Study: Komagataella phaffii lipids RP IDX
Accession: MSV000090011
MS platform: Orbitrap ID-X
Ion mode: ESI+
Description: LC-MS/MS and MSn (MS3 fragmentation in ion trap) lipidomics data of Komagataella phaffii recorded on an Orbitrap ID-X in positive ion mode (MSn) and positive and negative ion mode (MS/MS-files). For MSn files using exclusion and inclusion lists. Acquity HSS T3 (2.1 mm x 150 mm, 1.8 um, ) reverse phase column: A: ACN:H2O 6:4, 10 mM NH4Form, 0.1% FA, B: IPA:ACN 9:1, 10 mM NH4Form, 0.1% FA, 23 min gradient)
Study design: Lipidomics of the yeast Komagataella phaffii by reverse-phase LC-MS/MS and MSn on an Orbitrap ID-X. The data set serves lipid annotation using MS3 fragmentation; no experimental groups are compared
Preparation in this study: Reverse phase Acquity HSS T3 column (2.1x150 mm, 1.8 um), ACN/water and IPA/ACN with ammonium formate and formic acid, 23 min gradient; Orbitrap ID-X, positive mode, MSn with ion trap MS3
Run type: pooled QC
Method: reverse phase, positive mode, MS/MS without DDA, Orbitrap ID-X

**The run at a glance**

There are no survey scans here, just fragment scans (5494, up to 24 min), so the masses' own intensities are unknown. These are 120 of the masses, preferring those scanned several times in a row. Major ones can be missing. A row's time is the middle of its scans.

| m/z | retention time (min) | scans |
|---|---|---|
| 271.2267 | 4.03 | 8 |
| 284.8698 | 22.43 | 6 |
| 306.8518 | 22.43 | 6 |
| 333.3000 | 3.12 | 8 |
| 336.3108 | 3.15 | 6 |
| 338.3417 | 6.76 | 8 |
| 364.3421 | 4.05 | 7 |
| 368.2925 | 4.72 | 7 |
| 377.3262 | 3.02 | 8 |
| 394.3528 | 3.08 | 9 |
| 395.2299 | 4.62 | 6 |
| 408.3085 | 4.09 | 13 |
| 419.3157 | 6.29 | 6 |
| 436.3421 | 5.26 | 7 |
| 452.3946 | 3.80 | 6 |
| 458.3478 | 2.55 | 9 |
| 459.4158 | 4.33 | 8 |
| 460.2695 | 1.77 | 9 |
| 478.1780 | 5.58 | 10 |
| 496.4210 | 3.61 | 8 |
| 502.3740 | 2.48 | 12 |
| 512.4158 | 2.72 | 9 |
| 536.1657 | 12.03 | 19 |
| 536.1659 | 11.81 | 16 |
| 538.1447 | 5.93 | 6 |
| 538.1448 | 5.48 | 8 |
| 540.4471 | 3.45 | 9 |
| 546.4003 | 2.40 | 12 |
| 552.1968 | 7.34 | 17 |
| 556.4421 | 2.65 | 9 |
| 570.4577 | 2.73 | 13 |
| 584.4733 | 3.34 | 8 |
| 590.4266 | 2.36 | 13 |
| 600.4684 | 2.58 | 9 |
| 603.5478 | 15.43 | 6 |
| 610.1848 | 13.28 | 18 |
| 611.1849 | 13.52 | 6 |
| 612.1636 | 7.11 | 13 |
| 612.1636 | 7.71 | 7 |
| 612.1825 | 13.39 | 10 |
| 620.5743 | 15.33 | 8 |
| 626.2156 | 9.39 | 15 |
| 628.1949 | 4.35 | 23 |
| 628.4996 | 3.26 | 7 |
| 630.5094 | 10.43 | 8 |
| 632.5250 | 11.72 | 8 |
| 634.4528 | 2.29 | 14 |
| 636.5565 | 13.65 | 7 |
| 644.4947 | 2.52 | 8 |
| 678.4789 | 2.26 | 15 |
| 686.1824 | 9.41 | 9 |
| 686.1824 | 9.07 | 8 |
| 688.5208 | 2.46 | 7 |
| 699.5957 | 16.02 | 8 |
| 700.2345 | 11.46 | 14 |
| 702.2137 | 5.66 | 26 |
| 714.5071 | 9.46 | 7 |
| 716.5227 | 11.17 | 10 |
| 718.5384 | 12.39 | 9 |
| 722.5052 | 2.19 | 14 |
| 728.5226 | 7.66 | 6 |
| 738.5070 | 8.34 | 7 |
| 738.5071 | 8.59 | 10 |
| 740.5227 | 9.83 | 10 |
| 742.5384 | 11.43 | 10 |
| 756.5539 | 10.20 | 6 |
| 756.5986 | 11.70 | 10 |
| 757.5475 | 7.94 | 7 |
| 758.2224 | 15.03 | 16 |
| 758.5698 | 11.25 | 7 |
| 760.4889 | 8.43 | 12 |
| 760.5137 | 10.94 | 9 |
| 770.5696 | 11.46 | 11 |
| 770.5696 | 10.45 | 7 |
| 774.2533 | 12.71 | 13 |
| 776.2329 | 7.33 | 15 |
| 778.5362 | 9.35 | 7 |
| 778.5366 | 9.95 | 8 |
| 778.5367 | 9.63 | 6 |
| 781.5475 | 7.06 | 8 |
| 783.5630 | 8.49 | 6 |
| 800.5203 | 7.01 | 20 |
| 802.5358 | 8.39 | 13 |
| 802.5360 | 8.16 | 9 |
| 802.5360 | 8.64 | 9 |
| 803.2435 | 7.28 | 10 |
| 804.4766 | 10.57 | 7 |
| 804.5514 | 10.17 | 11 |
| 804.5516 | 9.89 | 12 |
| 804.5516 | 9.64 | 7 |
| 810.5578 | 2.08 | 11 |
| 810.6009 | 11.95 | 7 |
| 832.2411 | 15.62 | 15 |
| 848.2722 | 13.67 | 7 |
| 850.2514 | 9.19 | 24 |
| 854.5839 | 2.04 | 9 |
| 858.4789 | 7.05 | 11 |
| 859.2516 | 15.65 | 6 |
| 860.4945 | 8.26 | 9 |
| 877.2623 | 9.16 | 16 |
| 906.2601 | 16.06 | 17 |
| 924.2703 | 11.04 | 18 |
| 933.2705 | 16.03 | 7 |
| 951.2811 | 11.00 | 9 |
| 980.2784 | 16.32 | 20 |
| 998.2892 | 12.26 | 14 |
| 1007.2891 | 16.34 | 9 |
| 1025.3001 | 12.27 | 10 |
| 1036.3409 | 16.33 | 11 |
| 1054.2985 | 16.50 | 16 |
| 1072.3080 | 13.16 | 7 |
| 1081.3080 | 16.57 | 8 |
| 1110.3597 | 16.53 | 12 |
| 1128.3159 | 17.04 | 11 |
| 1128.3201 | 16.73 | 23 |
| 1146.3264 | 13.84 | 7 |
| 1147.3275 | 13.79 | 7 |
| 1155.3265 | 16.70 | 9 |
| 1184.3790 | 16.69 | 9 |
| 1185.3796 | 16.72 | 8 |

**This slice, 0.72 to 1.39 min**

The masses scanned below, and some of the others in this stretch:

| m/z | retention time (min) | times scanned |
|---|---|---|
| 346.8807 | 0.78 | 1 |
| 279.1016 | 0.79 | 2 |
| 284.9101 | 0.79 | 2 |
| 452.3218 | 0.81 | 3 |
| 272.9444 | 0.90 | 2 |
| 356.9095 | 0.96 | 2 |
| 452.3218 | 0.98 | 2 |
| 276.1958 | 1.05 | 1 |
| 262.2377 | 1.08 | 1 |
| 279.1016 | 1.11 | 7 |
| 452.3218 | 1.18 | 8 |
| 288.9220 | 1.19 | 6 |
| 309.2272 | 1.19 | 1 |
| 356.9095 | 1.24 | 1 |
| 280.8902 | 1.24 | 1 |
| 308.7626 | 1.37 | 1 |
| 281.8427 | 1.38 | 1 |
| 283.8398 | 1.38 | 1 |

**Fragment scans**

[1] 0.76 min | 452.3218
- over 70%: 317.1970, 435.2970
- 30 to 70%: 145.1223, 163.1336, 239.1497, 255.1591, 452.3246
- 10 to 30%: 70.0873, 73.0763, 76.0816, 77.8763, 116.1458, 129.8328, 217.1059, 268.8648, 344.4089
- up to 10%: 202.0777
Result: Formula candidates: C23H42N5O4+ 0.28. Small ions: 145.1223 C8H17O2+, 73.0763 C3H9N2+.

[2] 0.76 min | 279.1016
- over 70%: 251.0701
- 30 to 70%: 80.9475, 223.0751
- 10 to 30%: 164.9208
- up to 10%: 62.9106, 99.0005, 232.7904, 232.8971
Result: Best ion formula, uncertain: C18H15O3+. The call may need more than this one scan.
Chance of each structure for C18H14O3 [M+H]+: 2-ethoxy-3-phenylnaphthalene-1,4-dione, CCOC1=C(c2ccccc2)C(=O)c2ccccc2C1=O: 0.18 | none of these: 0.82
Annotated peaks: 223.0751 = C15H11O2+ (C3H4O lost) | 251.0701 = C16H11O3+ (C2H4 lost)

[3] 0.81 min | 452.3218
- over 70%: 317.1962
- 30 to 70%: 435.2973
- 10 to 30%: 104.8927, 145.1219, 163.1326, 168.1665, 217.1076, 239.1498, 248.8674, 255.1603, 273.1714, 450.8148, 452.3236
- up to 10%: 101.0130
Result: Small ions: 163.1326 C8H19O3+, 145.1219 C8H17O2+.

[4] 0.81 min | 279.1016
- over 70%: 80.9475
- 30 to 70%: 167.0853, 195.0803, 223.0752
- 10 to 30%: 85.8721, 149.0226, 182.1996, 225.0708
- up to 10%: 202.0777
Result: Best ion formula, uncertain: C18H15O3+.
Annotated peaks: 149.0226 = C8H5O3+ | 167.0853 = C13H11+ | 195.0803 = C14H11O+ (C4H4O2 lost) | 223.0752 = C15H11O2+ (C3H4O lost)

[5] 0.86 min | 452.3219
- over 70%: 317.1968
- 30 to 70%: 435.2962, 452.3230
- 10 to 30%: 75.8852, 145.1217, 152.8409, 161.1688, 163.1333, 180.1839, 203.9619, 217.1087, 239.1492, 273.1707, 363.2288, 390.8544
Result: Best ion formula, uncertain: C22H46NO8+. Some main peaks are unassigned, so the spectrum may be mixed.

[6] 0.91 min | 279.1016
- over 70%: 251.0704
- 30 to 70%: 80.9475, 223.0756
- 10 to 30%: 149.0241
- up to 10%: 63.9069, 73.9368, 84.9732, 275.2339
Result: Best ion formula, uncertain: C18H15O3+.
Annotated peaks: 223.0756 = C15H11O2+ (C3H4O lost) | 251.0704 = C16H11O3+ (C2H4 lost)

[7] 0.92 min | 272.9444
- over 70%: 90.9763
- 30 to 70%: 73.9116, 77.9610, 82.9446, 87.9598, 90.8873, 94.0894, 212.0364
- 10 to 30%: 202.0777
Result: Likely inorganic or metal-containing ion.

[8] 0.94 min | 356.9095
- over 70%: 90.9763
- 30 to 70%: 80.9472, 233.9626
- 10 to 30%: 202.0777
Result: Likely inorganic or metal-containing ion.

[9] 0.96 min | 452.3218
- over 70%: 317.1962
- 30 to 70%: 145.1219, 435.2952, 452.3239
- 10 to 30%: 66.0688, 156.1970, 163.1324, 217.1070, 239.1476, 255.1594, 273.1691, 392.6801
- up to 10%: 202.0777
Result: Best ion formula, uncertain: C22H46NO8+.

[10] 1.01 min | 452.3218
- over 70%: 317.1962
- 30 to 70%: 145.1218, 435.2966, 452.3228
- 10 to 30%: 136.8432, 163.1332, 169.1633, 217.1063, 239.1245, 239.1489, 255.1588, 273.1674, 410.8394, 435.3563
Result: Best ion formula, uncertain: C22H46NO8+. Some main peaks are unassigned, so the spectrum may be mixed.

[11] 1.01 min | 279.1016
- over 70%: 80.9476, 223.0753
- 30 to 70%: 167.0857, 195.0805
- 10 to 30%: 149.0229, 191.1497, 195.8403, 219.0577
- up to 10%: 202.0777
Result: Best ion formula, uncertain: C18H15O3+.
Annotated peaks: 149.0229 = C8H5O3+ | 167.0857 = C13H11+ | 195.0805 = C14H11O+ (C4H4O2 lost) | 223.0753 = C15H11O2+ (C3H4O lost)

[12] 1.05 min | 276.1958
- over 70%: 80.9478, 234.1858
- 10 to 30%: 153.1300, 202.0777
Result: The ion is C17H26NO2+. Some main peaks are unassigned, so the spectrum may be mixed.

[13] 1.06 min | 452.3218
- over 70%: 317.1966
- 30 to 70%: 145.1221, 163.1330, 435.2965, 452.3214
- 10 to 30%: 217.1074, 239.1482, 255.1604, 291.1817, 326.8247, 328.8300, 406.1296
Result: Best ion formula, uncertain: C22H46NO8+.

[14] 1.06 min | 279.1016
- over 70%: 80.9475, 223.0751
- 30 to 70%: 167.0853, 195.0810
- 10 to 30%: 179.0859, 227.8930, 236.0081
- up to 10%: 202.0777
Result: Best ion formula, uncertain: C18H15O3+.
Annotated peaks: 167.0853 = C13H11+ | 179.0859 = C14H11+ | 195.0810 = C14H11O+ (C4H4O2 lost) | 223.0751 = C15H11O2+ (C3H4O lost)

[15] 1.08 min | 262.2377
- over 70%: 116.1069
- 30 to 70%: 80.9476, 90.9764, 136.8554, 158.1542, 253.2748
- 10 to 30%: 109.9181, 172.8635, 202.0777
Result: Best ion formula, uncertain: C14H32NO3+. Some main peaks are unassigned, so the spectrum may be mixed.

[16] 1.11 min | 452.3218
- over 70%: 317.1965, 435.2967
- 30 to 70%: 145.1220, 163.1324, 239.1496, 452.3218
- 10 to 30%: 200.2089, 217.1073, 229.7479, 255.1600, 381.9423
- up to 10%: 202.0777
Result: Best ion formula, uncertain: C22H46NO8+.

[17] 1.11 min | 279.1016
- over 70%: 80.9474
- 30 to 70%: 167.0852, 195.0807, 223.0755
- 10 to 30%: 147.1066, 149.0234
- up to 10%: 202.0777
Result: Best ion formula, uncertain: C18H15O3+.
Annotated peaks: 149.0234 = C8H5O3+ | 167.0852 = C13H11+ | 195.0807 = C14H11O+ (C4H4O2 lost) | 223.0755 = C15H11O2+ (C3H4O lost)

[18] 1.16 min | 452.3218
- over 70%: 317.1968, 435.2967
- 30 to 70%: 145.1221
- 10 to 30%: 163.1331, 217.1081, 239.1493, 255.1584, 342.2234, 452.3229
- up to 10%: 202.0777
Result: Best ion formula, uncertain: C22H46NO8+.

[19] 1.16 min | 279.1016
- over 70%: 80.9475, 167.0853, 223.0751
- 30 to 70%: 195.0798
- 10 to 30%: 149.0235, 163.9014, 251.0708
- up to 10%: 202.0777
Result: Best ion formula, uncertain: C18H15O3+.
Annotated peaks: 149.0235 = C8H5O3+ | 167.0853 = C13H11+ | 195.0798 = C14H11O+ (C4H4O2 lost) | 223.0751 = C15H11O2+ (C3H4O lost) | 251.0708 = C16H11O3+ (C2H4 lost)

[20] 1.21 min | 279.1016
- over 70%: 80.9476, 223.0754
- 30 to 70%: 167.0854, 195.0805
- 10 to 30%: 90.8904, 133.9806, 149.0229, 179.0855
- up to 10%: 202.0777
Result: Best ion formula, uncertain: C18H15O3+.
Annotated peaks: 149.0229 = C8H5O3+ | 167.0854 = C13H11+ | 179.0855 = C14H11+ | 195.0805 = C14H11O+ (C4H4O2 lost) | 223.0754 = C15H11O2+ (C3H4O lost)

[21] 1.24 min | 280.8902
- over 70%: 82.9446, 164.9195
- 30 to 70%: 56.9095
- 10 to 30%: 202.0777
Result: Likely inorganic or metal-containing ion.

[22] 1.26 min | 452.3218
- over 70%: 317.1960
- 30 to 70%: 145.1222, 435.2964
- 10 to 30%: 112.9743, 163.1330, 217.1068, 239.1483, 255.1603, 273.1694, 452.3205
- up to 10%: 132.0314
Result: Best ion formula, uncertain: C22H46NO8+.

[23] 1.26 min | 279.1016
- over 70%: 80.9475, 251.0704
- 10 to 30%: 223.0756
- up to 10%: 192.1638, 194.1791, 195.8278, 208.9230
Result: Best ion formula, uncertain: C18H15O3+.
Annotated peaks: 223.0756 = C15H11O2+ (C3H4O lost) | 251.0704 = C16H11O3+ (C2H4 lost)

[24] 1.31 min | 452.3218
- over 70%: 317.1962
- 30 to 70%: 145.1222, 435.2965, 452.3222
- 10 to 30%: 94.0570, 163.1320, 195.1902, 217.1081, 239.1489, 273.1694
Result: Best ion formula, uncertain: C22H46NO8+.

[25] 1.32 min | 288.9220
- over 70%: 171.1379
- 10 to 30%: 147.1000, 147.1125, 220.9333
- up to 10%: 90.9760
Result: Unassigned.

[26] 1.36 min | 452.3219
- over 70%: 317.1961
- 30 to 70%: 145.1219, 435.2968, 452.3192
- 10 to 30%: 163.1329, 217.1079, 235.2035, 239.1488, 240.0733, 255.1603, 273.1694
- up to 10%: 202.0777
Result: Small ions: 163.1329 C8H19O3+, 145.1219 C8H17O2+.

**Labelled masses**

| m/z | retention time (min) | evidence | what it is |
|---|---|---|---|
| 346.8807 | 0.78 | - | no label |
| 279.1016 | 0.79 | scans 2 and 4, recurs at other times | tentatively C18H15O3+ (perhaps background, or a peak's tail) |
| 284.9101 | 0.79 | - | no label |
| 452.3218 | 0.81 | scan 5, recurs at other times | tentatively C22H46NO8+ (the spectrum may be mixed) (perhaps background, or a peak's tail) |
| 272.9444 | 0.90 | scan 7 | probably an inorganic or metal-containing ion |
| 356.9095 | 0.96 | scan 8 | probably an inorganic or metal-containing ion |
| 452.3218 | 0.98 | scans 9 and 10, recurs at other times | tentatively C22H46NO8+ (perhaps background, or a peak's tail) |
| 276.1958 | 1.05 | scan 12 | probably C17H26NO2+ (the spectrum may be mixed) |
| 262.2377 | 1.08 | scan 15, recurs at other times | tentatively C14H32NO3+ (the spectrum may be mixed) (perhaps background, or a peak's tail) |
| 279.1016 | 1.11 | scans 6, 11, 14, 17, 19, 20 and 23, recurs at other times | tentatively C18H15O3+ (perhaps background, or a peak's tail) |
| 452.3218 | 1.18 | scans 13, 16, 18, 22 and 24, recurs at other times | tentatively C22H46NO8+ (perhaps background, or a peak's tail) |
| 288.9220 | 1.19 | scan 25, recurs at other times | no label (perhaps background, or a peak's tail) |
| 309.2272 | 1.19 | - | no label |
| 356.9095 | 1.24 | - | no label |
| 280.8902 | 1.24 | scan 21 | probably an inorganic or metal-containing ion |
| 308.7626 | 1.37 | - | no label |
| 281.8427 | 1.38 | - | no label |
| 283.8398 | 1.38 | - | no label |